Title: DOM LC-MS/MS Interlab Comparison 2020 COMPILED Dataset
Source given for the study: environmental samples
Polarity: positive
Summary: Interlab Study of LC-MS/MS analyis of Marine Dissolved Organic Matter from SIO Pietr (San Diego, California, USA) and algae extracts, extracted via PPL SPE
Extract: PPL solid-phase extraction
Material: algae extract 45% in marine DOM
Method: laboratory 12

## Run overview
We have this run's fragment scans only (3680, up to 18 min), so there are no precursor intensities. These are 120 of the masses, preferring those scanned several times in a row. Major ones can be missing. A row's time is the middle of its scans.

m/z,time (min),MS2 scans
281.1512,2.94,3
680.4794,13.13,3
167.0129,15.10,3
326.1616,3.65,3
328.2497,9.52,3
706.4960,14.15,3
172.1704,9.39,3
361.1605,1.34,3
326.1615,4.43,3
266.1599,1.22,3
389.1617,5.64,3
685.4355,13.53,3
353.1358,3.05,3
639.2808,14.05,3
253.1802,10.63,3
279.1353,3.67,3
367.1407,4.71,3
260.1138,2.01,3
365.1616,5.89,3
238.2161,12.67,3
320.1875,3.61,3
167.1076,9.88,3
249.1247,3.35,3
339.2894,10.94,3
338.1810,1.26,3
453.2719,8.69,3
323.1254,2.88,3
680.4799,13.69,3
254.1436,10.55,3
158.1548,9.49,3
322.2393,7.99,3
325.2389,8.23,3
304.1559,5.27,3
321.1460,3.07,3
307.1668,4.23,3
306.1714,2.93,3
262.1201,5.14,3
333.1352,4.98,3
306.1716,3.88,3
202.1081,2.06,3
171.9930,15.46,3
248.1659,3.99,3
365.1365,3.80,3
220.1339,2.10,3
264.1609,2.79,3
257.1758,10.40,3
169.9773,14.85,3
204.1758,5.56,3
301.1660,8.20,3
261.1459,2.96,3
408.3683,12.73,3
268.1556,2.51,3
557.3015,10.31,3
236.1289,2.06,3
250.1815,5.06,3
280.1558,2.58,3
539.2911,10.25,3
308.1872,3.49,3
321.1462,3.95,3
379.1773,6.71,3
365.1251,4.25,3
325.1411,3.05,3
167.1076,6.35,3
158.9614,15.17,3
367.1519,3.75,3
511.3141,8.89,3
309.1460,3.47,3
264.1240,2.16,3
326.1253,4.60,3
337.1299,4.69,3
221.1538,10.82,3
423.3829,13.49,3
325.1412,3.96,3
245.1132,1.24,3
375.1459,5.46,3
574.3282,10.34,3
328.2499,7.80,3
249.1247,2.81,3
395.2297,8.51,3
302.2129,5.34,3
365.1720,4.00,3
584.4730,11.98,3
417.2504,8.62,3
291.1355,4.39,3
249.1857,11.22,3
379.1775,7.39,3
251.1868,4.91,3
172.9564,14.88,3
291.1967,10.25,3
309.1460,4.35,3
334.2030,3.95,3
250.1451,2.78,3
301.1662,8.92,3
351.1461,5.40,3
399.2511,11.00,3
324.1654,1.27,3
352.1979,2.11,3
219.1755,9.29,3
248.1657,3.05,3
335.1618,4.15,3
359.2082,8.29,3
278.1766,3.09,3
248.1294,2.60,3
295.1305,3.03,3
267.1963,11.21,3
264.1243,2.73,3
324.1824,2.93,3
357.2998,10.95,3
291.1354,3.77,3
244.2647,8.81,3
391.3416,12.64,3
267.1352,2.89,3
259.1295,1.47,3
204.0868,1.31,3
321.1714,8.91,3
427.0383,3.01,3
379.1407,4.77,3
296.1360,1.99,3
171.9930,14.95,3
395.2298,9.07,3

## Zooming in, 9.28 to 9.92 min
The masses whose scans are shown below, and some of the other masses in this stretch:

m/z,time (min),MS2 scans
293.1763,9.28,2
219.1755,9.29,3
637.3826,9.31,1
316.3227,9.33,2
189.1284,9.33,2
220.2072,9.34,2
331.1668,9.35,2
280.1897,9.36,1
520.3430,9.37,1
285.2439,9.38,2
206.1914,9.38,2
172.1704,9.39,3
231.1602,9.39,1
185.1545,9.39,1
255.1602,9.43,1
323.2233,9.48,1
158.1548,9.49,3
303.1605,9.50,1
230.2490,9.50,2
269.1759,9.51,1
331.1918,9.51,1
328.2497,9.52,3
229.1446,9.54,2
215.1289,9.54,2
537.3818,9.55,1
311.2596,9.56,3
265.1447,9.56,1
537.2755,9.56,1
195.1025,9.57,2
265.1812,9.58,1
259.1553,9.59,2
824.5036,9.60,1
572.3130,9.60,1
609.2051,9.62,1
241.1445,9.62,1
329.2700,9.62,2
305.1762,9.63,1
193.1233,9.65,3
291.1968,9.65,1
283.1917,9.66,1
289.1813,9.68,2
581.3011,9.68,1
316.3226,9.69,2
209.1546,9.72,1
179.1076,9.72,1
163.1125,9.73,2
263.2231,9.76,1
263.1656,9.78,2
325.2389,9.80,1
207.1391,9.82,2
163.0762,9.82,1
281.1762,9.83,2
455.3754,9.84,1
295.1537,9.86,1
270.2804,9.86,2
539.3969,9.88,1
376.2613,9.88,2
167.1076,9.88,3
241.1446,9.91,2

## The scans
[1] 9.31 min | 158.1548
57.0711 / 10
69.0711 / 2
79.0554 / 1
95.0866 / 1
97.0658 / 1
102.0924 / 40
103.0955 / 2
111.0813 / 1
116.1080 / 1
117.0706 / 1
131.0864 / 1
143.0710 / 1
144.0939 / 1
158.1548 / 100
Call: Assigned ions: 102.0924 C5H12NO+, 57.0711 C4H9+. Ion C9H20NO+, likely [M+H]+ of C9H19NO; structure open. Confidence 0.97.

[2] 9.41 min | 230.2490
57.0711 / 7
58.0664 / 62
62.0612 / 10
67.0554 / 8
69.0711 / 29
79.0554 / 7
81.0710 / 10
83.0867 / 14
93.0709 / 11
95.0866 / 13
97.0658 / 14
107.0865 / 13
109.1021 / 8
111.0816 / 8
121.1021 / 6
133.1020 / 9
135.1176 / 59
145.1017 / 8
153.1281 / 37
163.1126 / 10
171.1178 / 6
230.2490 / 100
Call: Assigned ions: 95.0866 C7H11+, 83.0867 C6H11+, 81.0710 C6H9+, 69.0711 C5H9+, 62.0612 C2H8NO+, 58.0664 C3H8N+. Ion C14H32NO+, likely [M+H]+ of C14H31NO; structure open.

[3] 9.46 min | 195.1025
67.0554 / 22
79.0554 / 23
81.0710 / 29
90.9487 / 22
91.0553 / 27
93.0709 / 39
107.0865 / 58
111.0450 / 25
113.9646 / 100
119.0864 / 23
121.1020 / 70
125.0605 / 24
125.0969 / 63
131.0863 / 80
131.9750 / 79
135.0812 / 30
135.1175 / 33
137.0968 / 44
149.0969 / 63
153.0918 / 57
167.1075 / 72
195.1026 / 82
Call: Precursor loses CO to 167.1075, C2H2O to 153.0918, CH2O2 to 149.0969, CH2O2 + H2O to 131.0863. Fragment formulas: 167.1075 C10H15O2+, 131.0863 C10H11+. Composition C11H15O3+; not identified further. Confidence 1.00.

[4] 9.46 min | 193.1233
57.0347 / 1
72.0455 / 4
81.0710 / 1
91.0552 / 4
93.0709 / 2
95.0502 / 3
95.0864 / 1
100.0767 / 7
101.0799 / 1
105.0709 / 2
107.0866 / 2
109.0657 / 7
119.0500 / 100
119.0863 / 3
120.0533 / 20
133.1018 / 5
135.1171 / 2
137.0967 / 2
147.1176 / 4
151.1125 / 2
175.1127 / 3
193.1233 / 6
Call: Fragment formulas: 119.0500 C8H7O+, 109.0657 C7H9O+. Composition C12H17O2+; not identified further. Confidence 1.00.

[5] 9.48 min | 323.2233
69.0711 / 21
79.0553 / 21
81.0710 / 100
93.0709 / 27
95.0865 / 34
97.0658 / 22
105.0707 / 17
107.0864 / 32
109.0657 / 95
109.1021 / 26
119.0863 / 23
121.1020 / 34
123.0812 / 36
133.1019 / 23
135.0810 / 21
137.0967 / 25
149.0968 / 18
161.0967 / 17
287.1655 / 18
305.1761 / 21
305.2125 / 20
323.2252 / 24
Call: Assigned ions: 109.0657 C7H9O+, 95.0865 C7H11+, 81.0710 C6H9+. Composition C19H31O4+; not identified further. Confidence 1.00.

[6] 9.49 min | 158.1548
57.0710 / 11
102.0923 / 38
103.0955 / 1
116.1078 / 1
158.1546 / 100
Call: Fragments: 102.0923 C5H12NO+, 57.0710 C4H9+. Ion C9H20NO+, likely [M+H]+ of C9H19NO; structure open. Confidence 0.98.

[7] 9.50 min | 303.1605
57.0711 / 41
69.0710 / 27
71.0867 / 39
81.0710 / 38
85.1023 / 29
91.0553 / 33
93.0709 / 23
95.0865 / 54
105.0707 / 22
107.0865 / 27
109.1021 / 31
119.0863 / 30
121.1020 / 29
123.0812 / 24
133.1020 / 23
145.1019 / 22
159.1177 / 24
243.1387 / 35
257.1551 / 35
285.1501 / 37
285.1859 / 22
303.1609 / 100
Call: Fragments: 95.0865 C7H11+, 81.0710 C6H9+, 71.0867 C5H11+, 57.0711 C4H9+. Composition C18H23O4+; not identified further. Confidence 0.98.

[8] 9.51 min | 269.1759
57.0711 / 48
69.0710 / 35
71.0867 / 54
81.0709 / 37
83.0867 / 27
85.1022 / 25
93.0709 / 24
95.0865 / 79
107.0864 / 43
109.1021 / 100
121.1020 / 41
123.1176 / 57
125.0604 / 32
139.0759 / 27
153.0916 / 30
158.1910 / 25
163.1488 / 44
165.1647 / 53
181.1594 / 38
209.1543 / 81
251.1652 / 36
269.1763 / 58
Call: Peaks explained: 209.1543 C13H21O2+, 165.1647 C12H21+, 123.1176 C9H15+, 109.1021 C8H13+, 95.0865 C7H11+, 71.0867 C5H11+. Composition C15H25O4+; not identified further. Confidence 1.00.

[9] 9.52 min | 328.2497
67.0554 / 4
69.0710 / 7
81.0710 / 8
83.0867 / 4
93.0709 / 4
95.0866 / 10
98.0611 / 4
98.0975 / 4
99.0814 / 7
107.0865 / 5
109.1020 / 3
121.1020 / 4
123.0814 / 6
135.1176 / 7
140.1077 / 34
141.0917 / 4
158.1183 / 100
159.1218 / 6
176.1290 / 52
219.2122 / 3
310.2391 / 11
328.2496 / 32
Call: Assigned ions: 176.1290 C8H18NO3+, 158.1183 C8H16NO2+. Level 3: C18H33NO4 | [M+H]+ | CC(C)CC1NC(=O)CCCCCCCC(C)OC(=O)CC1O or isomer

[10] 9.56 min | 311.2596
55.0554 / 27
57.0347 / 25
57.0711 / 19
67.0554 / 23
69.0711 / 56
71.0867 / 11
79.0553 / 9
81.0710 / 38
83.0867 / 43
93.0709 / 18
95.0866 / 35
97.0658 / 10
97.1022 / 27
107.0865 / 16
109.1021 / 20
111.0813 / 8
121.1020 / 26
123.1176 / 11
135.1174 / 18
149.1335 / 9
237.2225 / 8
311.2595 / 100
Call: Fragments: 97.1022 C7H13+, 95.0866 C7H11+, 83.0867 C6H11+, 81.0710 C6H9+, 69.0711 C5H9+, 55.0554 C4H7+. Composition C19H35O3+; not identified further. Confidence 1.00. Likely class: Glycerolipids. May be an in-source fragment.

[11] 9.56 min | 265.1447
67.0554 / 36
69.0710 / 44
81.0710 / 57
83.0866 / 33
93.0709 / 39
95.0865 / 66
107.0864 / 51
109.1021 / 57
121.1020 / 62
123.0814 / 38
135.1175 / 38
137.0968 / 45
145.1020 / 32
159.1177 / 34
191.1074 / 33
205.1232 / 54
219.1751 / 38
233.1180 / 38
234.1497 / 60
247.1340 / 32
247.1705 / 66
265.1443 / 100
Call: Precursor loses H2O to 247.1340, CH4O to 233.1180, C2H4O2 to 205.1232. Composition C15H21O4+; not identified further. A better scan would help confirm this. Confidence 0.98.

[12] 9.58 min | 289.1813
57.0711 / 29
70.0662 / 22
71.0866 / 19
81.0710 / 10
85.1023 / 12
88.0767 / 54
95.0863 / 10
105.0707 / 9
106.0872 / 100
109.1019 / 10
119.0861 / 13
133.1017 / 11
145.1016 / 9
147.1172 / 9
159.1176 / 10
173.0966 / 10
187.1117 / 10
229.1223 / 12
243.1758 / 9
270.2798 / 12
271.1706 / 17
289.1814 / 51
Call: Precursor loses H2O to 271.1706. By mass alone: 119.0861 C9H11+, 88.0767 C4H10NO+, 71.0866 C5H11+, 70.0662 C4H8N+, 57.0711 C4H9+. No formula scored well. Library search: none.

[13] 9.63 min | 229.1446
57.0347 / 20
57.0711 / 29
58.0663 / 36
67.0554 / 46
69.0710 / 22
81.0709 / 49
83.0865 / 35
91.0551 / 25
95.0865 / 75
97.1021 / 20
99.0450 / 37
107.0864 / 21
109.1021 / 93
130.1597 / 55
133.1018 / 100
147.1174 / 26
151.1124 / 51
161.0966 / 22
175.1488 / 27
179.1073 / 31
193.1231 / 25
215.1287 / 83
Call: Fragments: 215.1287 C11H19O4+, 109.1021 C8H13+, 95.0865 C7H11+. Ion C12H21O4+, likely [M+H]+ of C12H20O4; structure open. Confidence 0.97.

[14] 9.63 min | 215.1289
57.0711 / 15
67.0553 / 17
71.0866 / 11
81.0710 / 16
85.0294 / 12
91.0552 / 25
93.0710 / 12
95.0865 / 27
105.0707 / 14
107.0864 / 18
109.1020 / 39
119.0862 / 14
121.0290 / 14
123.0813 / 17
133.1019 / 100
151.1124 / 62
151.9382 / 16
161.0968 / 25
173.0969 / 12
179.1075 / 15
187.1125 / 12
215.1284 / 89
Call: Assigned product ions: 151.1124 C10H15O+, 109.1020 C8H13+, 95.0865 C7H11+. Composition C11H19O4+; not identified further. Confidence 1.00.

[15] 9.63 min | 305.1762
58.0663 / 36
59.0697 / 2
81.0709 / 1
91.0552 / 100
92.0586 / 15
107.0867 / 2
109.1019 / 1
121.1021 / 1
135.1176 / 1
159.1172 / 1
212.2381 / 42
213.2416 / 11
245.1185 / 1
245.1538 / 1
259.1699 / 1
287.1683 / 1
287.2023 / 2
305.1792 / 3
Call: Best ion formula, uncertain: C18H25O4+.

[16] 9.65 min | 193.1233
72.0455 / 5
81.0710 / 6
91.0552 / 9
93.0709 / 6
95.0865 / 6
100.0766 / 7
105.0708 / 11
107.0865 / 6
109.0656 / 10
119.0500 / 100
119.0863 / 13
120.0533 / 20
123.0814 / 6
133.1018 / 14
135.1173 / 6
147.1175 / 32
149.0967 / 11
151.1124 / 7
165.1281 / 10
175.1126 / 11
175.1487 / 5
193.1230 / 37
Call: Assigned ions: 147.1175 C11H15+, 119.0500 C8H7O+. Composition C12H17O2+; not identified further. Confidence 1.00.

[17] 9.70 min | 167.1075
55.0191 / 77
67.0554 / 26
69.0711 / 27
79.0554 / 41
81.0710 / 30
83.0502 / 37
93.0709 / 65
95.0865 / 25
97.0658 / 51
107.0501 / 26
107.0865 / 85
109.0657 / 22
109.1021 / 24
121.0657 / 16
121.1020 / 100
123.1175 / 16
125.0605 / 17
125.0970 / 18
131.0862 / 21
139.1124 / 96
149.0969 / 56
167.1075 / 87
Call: Fragment formulas: 139.1124 C9H15O+, 107.0865 C8H11+, 93.0709 C7H9+, 55.0191 C3H3O+. Composition C10H15O2+; not identified further. Confidence 1.00.

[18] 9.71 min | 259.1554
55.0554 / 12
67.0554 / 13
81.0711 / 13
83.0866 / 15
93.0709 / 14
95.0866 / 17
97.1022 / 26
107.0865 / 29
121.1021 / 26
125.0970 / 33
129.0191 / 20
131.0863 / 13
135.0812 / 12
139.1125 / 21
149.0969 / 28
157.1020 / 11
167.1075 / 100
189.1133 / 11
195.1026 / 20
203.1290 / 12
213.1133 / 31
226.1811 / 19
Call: Assigned product ions: 167.1075 C10H15O2+, 125.0970 C8H13O+. Ion C13H23O5+, likely [M+H]+ of C13H22O5; structure open. Confidence 0.98.

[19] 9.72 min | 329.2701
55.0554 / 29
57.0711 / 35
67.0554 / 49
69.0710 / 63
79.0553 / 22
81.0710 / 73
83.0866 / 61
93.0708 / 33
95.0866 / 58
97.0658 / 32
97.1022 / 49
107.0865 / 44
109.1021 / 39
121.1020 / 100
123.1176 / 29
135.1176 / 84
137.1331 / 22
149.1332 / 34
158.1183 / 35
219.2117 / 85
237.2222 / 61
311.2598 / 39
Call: Assigned ions: 219.2117 C16H27+, 135.1176 C10H15+. Composition C19H37O4+; not identified further. Confidence 1.00. Likely class: Glycerolipids.

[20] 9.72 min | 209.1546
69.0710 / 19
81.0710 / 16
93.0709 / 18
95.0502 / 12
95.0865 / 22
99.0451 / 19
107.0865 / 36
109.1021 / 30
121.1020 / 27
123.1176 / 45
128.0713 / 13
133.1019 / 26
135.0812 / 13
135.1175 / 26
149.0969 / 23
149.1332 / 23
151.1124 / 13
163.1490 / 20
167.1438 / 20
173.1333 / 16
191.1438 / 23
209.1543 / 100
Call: Peaks explained: 123.1176 C9H15+, 107.0865 C8H11+. Composition C13H21O2+; not identified further. Confidence 1.00.

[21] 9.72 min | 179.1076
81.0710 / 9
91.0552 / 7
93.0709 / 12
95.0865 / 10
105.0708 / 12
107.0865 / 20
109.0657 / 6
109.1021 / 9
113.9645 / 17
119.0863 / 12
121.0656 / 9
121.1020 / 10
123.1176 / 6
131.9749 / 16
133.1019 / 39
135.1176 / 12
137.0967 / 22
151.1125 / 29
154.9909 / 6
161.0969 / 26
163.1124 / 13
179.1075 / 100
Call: Assigned product ions: 161.0969 C11H13O+, 151.1125 C10H15O+, 137.0967 C9H13O+. Composition C11H15O2+; not identified further. Confidence 1.00.

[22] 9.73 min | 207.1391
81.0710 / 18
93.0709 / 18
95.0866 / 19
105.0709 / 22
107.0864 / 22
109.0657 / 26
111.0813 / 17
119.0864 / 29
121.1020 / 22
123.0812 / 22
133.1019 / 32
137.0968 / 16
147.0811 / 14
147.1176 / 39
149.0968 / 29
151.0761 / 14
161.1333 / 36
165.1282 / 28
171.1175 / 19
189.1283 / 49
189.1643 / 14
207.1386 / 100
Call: Fragments: 189.1283 C13H17O+, 147.1176 C11H15+. Composition C13H19O2+; not identified further. Confidence 1.00.

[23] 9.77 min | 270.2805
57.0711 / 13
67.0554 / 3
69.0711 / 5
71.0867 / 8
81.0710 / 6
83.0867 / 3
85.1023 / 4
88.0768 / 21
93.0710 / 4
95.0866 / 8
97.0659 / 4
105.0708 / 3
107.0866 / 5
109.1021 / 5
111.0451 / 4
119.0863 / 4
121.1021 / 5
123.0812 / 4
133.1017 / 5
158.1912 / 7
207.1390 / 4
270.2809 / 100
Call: Peaks explained: 88.0768 C4H10NO+, 57.0711 C4H9+. Best ion formula, uncertain: C17H36NO+. Confidence 0.81.

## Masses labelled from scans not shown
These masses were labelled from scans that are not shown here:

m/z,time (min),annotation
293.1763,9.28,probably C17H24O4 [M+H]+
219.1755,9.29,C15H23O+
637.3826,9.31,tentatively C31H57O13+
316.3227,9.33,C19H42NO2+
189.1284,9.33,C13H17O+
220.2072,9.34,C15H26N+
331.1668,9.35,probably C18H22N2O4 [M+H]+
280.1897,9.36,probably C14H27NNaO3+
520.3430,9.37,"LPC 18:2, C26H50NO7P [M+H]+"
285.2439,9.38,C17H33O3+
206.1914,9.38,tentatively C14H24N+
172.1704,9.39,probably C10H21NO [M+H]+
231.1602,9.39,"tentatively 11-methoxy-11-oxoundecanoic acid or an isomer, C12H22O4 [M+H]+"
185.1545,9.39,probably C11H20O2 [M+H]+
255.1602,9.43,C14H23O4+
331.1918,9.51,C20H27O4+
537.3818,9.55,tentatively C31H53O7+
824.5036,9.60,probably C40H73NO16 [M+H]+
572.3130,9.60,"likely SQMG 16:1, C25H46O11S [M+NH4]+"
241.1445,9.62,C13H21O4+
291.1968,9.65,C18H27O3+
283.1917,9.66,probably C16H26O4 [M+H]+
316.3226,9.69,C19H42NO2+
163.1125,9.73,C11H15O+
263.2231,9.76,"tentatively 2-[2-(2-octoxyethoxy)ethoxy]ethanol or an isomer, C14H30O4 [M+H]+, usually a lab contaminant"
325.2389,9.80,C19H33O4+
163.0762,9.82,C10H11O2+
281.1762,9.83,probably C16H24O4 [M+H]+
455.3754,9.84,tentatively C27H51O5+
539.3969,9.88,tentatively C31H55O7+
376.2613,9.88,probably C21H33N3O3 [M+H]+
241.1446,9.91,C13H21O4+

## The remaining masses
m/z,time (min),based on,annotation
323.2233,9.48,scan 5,C19H31O4+
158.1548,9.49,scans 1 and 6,probably C9H19NO [M+H]+
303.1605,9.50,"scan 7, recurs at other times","C18H23O4+ (perhaps background, or a peak's tail)"
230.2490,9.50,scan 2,probably C14H31NO [M+H]+
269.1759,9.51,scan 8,C15H25O4+
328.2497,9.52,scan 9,"tentatively CC(C)CC1NC(=O)CCCCCCCC(C)OC(=O)CC1O or an isomer, C18H33NO4 [M+H]+"
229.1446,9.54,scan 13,probably C12H20O4 [M+H]+
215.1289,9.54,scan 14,C11H19O4+
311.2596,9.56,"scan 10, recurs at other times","C19H35O3+ (perhaps background, or a peak's tail)"
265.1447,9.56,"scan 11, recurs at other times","probably C15H21O4+ (perhaps background, or a peak's tail)"
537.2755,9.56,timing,probably [M+H-H2O]+ of the molecule that gives 572.3130 (likely SQMG 16:1)
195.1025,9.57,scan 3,C11H15O3+
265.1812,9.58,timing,probably [M+H-H2O]+ of the molecule that gives 283.1917 (C16H26O4)
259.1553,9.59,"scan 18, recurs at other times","probably C13H22O5 [M+H]+ (perhaps background, or a peak's tail)"
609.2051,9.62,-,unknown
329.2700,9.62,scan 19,C19H37O4+
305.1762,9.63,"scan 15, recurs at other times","tentatively C18H25O4+ (perhaps background, or a peak's tail)"
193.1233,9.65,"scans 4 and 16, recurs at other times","C12H17O2+ (perhaps background, or a peak's tail)"
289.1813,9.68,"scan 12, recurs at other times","unknown (perhaps background, or a peak's tail)"
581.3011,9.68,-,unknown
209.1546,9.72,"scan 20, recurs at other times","C13H21O2+ (perhaps background, or a peak's tail)"
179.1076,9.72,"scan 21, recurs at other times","C11H15O2+ (perhaps background, or a peak's tail)"
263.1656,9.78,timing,probably [M+H-H2O]+ of the molecule that gives 281.1762 (C16H24O4)
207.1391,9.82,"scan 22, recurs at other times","C13H19O2+ (perhaps background, or a peak's tail)"
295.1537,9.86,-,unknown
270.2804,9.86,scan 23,tentatively C17H36NO+
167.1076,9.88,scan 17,C10H15O2+

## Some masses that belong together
- At 9.60 min, 2 masses probably come from one molecule, likely SQMG 16:1 (C25H46O11S): 572.3130 [M+NH4]+ and 537.2755 [M+H-H2O]+.
- At 9.66 min, 2 masses probably come from one molecule, C16H26O4: 283.1917 [M+H]+ and 265.1812 [M+H-H2O]+.
- At 9.83 min, 2 masses probably come from one molecule, C16H24O4: 281.1762 [M+H]+ and 263.1656 [M+H-H2O]+.